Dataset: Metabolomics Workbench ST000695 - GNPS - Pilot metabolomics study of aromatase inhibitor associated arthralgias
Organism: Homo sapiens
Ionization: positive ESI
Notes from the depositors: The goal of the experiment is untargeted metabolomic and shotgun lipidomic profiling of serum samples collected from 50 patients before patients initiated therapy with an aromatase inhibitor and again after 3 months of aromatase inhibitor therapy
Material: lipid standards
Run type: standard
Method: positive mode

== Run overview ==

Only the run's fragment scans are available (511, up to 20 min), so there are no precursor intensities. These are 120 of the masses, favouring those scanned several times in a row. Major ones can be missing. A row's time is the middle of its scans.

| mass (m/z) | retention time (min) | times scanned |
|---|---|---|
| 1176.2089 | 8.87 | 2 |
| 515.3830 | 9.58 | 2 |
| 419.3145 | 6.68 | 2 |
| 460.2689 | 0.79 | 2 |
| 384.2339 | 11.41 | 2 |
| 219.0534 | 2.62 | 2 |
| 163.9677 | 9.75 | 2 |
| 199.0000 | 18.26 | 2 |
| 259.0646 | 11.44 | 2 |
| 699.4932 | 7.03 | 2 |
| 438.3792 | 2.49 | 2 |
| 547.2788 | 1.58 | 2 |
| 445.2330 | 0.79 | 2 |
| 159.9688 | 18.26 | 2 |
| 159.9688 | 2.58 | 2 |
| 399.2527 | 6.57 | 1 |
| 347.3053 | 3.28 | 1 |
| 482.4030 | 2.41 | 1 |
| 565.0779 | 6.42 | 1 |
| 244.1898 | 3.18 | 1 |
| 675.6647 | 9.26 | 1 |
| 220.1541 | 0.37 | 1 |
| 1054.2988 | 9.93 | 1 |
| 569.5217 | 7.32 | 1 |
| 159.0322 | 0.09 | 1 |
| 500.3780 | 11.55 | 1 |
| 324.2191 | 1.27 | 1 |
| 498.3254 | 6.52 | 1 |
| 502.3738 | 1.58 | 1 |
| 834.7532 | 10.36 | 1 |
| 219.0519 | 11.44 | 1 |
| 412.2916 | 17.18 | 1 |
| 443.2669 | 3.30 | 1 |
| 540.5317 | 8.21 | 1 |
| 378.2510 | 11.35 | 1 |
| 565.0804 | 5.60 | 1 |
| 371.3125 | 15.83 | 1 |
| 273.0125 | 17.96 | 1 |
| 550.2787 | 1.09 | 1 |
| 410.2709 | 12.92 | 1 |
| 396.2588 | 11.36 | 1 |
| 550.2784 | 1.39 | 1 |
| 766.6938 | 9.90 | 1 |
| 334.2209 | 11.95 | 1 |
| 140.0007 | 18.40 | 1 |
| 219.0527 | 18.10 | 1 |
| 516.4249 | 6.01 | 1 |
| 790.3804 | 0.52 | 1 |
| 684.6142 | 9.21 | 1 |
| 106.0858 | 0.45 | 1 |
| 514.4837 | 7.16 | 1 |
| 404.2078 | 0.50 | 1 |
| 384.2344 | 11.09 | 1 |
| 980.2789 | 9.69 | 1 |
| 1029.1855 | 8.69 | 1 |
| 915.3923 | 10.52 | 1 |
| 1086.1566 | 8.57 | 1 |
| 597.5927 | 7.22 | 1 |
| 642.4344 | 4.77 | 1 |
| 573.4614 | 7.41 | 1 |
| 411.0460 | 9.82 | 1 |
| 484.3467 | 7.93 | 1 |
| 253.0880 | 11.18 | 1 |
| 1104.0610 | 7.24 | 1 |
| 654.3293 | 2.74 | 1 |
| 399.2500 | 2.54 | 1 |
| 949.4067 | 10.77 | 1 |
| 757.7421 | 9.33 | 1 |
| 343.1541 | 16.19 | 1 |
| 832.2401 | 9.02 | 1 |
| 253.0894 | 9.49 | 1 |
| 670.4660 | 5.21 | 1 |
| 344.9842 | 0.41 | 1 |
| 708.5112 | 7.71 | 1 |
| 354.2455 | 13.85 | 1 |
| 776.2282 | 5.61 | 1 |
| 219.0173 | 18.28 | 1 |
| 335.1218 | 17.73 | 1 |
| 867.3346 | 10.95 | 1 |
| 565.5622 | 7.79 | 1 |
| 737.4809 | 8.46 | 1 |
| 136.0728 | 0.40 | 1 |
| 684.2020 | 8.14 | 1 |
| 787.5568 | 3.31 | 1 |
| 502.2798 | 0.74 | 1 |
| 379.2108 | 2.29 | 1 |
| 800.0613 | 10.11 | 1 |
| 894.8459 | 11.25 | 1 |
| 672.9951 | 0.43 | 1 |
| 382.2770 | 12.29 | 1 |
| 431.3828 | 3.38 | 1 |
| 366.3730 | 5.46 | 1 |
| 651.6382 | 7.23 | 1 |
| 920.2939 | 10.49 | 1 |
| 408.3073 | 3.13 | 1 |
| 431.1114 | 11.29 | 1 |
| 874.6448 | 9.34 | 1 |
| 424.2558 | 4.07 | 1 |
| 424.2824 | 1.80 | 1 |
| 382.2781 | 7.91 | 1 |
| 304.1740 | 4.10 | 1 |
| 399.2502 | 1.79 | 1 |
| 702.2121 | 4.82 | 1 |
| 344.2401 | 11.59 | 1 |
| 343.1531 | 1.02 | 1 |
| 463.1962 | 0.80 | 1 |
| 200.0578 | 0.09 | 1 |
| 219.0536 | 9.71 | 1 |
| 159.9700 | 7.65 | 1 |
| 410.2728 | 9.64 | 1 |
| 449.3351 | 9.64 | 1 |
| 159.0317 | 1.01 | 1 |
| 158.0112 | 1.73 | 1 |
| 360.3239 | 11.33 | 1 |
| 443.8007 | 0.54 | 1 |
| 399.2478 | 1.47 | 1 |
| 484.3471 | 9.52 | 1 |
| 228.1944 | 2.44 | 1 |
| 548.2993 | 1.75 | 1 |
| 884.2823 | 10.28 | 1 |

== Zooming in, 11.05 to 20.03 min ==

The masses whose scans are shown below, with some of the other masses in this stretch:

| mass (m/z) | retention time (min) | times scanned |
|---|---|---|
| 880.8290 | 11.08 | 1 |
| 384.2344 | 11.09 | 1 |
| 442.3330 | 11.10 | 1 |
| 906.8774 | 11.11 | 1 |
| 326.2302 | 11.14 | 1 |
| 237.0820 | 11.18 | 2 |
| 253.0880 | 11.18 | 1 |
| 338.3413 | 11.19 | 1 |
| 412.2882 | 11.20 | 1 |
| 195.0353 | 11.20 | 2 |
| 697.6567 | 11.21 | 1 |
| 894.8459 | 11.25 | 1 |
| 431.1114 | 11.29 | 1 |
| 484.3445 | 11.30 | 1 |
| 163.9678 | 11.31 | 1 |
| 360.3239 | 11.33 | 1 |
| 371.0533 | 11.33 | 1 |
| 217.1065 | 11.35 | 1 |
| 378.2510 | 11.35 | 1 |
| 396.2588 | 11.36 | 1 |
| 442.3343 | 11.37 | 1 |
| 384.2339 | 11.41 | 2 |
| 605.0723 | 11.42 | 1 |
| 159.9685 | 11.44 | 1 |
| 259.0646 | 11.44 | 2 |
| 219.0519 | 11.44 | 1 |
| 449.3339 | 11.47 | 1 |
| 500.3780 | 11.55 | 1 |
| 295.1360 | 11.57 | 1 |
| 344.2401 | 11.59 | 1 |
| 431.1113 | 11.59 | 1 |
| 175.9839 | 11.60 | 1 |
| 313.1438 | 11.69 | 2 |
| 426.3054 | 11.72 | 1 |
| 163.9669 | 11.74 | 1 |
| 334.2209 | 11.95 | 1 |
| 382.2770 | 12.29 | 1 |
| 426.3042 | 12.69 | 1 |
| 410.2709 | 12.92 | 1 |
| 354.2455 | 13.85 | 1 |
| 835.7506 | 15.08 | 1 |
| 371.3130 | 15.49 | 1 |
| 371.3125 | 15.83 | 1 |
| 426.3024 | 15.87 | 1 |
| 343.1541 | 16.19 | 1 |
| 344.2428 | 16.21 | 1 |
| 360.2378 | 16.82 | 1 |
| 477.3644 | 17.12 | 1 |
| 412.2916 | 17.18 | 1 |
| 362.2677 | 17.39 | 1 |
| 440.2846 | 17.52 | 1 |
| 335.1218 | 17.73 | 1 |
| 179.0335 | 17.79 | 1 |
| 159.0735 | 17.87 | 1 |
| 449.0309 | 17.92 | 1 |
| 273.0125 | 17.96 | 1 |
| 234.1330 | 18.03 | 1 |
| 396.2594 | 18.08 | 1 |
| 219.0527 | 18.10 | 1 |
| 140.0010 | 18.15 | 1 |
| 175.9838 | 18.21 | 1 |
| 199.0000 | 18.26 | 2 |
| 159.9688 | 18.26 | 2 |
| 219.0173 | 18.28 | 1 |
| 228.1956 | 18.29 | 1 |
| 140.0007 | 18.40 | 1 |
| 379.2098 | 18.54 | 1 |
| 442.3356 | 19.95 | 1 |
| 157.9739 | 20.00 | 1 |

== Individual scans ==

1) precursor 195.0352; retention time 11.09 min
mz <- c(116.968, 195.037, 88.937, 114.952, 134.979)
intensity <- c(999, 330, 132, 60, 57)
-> Likely inorganic or metal-containing ion. Confidence 0.80.

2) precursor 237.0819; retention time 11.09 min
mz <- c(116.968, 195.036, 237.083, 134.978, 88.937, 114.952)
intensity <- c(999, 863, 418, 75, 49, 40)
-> Likely inorganic or metal-containing ion. Confidence 0.93.

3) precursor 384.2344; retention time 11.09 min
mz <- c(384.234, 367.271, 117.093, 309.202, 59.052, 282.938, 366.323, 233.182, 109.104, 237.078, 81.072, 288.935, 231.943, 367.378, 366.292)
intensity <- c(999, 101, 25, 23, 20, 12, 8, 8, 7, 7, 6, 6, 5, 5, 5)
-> Composition C18H35NNaO6+; not identified further. Another ion of the same compound would help confirm this.

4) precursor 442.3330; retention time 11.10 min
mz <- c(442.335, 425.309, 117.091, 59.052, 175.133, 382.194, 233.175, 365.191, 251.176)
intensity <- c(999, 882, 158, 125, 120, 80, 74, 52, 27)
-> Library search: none. Candidate ion formulas, none certain: C25H48NO3S+ 0.27.

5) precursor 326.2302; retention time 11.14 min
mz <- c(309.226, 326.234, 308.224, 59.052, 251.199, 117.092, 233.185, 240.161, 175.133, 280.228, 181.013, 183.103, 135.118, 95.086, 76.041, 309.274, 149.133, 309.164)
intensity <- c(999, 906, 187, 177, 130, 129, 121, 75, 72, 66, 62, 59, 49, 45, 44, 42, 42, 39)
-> Best ion formula, uncertain: C18H32NO4+. May be an in-source fragment.

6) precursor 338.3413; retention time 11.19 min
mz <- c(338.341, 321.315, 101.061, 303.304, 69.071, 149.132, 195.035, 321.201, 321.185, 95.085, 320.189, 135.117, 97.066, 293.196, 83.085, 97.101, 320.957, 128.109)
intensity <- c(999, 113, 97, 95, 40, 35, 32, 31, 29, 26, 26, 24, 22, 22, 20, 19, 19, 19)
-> A weak lead: FA 22:1 amide, C22H43NO, [M+H]+.

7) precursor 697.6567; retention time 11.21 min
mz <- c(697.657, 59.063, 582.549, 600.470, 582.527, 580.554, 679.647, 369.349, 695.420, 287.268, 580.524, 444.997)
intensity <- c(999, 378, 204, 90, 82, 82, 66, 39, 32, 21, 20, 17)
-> Composition C44H86N2NaO2+; not identified further. Another ion of the same compound would help confirm this.

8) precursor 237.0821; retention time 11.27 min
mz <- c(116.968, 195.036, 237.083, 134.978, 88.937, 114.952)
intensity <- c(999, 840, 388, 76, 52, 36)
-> Likely inorganic or metal-containing ion. Confidence 0.93.

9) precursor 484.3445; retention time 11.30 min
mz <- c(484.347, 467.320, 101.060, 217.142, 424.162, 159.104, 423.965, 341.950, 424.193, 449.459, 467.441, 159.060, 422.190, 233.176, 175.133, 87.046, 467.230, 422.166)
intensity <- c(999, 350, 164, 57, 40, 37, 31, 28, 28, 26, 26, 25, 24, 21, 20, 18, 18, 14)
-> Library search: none. Candidate ion formulas, none certain: C27H50NO4S+ 0.38. Mass differences fit NH3 to 467.320.

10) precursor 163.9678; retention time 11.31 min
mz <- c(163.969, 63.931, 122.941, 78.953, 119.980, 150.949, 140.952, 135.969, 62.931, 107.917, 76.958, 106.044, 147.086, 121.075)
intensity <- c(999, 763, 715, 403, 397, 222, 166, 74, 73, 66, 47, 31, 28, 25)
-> Likely inorganic or metal-containing ion. Confidence 0.80.

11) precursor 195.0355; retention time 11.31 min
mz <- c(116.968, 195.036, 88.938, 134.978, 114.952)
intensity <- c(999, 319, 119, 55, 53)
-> Likely inorganic or metal-containing ion. Confidence 0.80.

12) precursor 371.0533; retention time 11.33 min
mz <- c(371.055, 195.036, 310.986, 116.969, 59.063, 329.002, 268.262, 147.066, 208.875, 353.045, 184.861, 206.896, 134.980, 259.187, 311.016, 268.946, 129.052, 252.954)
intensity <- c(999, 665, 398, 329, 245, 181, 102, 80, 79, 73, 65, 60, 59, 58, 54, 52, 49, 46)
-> Likely metal adduct ion. This scan alone may not settle the call. Confidence 0.75.

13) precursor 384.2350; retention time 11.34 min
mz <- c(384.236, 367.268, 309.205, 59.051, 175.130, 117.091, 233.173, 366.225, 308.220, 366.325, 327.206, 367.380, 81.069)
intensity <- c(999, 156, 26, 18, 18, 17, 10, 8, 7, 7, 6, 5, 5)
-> Composition C18H35NNaO6+; not identified further. Another ion of the same compound would help confirm this.

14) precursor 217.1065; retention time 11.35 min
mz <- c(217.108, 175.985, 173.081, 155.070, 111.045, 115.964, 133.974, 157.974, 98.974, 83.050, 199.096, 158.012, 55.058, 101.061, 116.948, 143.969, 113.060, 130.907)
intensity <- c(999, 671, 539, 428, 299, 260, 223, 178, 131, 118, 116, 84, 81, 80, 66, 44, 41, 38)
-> Composition C10H17O5+; not identified further.

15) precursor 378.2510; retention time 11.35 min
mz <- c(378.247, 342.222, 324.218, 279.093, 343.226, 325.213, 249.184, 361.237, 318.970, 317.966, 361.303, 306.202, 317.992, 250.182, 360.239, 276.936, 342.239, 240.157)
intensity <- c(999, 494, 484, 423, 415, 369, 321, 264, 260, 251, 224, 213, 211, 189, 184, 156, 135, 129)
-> Best ion formula, uncertain: C18H36NO7+. This scan alone may not settle the call.

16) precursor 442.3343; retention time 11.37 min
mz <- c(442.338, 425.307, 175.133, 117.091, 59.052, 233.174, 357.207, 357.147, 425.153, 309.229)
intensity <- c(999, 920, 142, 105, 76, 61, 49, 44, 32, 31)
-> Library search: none. Candidate ion formulas, none certain: C25H48NO3S+ 0.49. Mass differences fit NH3 to 425.307.

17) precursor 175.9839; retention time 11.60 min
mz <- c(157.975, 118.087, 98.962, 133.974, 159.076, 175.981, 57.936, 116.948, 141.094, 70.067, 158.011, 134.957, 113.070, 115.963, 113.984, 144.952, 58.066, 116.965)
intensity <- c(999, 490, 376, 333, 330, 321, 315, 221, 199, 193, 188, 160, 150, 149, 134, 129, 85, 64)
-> Likely inorganic or metal-containing ion. Confidence 0.80.

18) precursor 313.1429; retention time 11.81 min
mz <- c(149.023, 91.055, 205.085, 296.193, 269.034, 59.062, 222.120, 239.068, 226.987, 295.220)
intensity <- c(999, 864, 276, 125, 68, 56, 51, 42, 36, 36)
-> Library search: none. Candidate ion formulas, none certain: C19H21O4+ 0.94. If right, neutral C19H20O4, [M+H]+. Under C19H21O4+: assigned ions: 205.085 C12H13O3+, 149.023 C8H5O3+, 91.055 C7H7+.

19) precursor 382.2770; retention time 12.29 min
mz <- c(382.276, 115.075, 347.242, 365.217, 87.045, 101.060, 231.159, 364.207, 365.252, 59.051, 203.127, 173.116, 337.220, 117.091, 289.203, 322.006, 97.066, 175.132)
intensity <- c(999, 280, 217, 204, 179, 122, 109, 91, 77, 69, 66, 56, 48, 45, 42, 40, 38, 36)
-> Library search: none. Formula: undetermined. Mass differences fit NH3 to 365.252, H2O + NH3 to 347.242, C2H7N to 337.220. By mass alone: 117.091 C6H13O2+, 87.045 C4H7O2+.

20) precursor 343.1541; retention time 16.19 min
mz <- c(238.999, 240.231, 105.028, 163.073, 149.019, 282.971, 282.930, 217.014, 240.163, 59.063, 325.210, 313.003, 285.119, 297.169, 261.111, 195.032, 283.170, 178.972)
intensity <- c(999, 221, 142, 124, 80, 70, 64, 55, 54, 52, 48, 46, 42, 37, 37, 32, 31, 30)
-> Best ion formula, uncertain: C20H23O5+. This spectrum alone may not be enough to confirm it. Some main peaks are unassigned, so the spectrum may be mixed.

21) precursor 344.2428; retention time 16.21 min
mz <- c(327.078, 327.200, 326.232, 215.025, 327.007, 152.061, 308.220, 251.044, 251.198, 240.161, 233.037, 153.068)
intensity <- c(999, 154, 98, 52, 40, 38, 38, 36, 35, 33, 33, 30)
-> Best ion formula, uncertain: C18H34NO5+. This spectrum alone may not be enough to confirm it. Some main peaks are unassigned, so the spectrum may be mixed.

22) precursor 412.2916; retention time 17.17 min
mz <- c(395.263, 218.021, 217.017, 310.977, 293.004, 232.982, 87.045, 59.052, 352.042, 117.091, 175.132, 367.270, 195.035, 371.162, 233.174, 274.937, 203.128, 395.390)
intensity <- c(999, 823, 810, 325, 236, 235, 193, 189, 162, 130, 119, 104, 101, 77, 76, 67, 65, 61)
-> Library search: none. Formula: undetermined. Mass differences fit NH3 to 395.263, CH3NO to 367.270. By mass alone: 87.045 C4H7O2+.

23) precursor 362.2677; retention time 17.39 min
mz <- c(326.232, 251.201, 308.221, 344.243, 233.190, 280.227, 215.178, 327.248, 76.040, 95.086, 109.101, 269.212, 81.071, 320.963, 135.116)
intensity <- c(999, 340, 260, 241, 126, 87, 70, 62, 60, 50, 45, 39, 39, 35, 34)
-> Ion C22H36NO3+, likely [M+H]+ of C22H35NO3; structure open.

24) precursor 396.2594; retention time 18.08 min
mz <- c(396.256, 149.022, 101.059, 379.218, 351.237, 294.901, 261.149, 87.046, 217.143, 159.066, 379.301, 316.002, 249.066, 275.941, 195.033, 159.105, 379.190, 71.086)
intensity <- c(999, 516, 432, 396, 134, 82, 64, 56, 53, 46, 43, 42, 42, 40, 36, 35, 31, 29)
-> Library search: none. Formula: undetermined. Mass differences fit CH3NO to 351.237. By mass alone: 71.086 C5H11+.

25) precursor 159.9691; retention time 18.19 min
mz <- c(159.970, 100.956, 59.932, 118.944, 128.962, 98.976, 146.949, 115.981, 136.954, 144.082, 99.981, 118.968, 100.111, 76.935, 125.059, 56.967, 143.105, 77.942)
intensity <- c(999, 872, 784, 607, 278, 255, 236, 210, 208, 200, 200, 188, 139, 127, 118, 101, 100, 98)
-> Likely inorganic or metal-containing ion. Confidence 0.80.

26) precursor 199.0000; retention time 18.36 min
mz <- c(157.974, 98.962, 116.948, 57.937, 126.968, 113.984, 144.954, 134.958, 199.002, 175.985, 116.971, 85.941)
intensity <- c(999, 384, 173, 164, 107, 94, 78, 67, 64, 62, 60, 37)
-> Likely inorganic or metal-containing ion. Confidence 0.80.

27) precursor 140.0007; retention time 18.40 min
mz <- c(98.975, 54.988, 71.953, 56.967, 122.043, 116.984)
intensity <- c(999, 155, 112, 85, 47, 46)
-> Likely inorganic or metal-containing ion. Confidence 0.80.

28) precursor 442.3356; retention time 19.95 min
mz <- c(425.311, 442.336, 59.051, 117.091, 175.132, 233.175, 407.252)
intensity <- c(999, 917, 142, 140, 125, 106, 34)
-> [M+NH4]+ of C21H44O8; probably PPG (7), CC(O)COC(C)COC(C)COC(C)COC(C)COC(C)COC(C)CO or a near isomer. Confidence 0.78.
Annotated peaks: 442.336 C21H48NO8+ precursor; 425.311 C21H45O8+ loss of NH3; 233.175 C12H25O4+; 175.132 C9H19O3+; 117.091 C6H13O2+
Ranked candidates for C21H44O8 [M+NH4]+: PPG (7), CC(O)COC(C)COC(C)COC(C)COC(C)COC(C)COC(C)CO, p=0.21; CC(O)COCC(C)OCC(C)OCC(C)OCC(C)OCC(C)OCC(C)O, p=0.07; OCCCOCCCOCCCOCCCOCCCOCCCOCCCO, p=0.06; not listed, p=0.66

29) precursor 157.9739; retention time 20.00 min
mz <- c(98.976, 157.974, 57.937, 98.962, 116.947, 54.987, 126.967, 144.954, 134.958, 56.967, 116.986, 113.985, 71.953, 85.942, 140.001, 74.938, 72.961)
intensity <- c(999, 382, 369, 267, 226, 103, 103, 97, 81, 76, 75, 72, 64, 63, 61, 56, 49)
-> Likely inorganic or metal-containing ion. Confidence 0.80.

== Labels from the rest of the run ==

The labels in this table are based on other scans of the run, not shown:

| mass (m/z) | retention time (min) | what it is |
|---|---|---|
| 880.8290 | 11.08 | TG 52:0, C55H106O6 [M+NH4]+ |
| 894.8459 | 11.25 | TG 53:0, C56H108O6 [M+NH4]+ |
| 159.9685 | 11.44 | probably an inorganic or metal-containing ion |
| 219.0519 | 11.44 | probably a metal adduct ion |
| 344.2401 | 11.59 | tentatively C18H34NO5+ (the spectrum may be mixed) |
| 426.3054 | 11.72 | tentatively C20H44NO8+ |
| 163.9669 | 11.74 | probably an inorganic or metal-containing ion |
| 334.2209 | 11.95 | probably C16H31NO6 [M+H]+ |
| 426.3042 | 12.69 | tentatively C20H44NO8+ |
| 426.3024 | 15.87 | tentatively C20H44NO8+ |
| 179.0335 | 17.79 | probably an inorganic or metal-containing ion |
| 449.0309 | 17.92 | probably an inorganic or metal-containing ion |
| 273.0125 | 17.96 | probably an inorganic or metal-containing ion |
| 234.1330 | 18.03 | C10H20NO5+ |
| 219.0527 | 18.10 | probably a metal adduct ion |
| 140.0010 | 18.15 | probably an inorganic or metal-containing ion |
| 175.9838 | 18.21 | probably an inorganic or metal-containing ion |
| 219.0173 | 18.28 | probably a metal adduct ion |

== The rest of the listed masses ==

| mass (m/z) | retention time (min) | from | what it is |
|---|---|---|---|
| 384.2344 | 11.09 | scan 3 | probably C18H35NNaO6+ |
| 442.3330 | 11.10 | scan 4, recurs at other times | unassigned (perhaps background, or a peak's tail) |
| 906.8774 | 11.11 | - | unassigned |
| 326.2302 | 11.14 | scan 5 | tentatively C18H32NO4+ |
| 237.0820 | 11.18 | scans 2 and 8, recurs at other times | probably an inorganic or metal-containing ion (perhaps background, or a peak's tail) |
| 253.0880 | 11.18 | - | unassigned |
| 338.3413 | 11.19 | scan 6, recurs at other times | tentatively FA 22:1 amide, C22H43NO [M+H]+, usually a lab contaminant (perhaps background, or a peak's tail) |
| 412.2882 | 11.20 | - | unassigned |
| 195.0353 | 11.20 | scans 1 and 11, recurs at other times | probably an inorganic or metal-containing ion (perhaps background, or a peak's tail) |
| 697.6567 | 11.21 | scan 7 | probably C44H86N2NaO2+ |
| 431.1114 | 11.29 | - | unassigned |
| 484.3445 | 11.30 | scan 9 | unassigned |
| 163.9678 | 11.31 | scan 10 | probably an inorganic or metal-containing ion |
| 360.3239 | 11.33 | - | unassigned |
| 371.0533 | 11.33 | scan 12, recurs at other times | probably a metal adduct ion (perhaps background, or a peak's tail) |
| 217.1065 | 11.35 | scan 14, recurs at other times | probably C10H17O5+ (perhaps background, or a peak's tail) |
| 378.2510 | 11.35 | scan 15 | tentatively C18H36NO7+ |
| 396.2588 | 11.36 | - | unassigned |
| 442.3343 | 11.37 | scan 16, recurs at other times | unassigned (perhaps background, or a peak's tail) |
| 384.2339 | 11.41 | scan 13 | probably C18H35NNaO6+ |
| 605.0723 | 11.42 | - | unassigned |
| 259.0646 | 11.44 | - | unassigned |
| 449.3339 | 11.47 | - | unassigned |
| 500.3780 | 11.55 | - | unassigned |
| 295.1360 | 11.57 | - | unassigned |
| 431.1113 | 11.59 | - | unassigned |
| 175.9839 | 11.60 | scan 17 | probably an inorganic or metal-containing ion |
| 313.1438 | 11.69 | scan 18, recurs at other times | unassigned (perhaps background, or a peak's tail) |
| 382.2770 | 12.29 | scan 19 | unassigned |
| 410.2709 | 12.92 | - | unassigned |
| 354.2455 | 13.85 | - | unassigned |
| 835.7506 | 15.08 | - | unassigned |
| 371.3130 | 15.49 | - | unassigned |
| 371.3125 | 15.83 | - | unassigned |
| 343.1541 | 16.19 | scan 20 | tentatively C20H23O5+ (the spectrum may be mixed) |
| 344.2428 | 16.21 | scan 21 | tentatively C18H34NO5+ (the spectrum may be mixed) |
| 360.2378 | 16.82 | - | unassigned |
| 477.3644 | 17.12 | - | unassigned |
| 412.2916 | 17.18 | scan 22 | unassigned |
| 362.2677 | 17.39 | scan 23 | probably C22H35NO3 [M+H]+ |
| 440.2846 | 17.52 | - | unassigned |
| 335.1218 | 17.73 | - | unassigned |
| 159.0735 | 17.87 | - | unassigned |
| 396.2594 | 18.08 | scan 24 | unassigned |
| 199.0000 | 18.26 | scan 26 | probably an inorganic or metal-containing ion |
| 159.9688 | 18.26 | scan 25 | probably an inorganic or metal-containing ion |
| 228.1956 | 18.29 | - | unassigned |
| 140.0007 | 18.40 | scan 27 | probably an inorganic or metal-containing ion |
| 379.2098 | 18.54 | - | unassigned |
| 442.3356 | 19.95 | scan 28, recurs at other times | likely PPG (7) or an isomer, C21H44O8 [M+NH4]+, usually a lab contaminant (perhaps background, or a peak's tail) |
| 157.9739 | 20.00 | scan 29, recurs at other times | probably an inorganic or metal-containing ion (perhaps background, or a peak's tail) |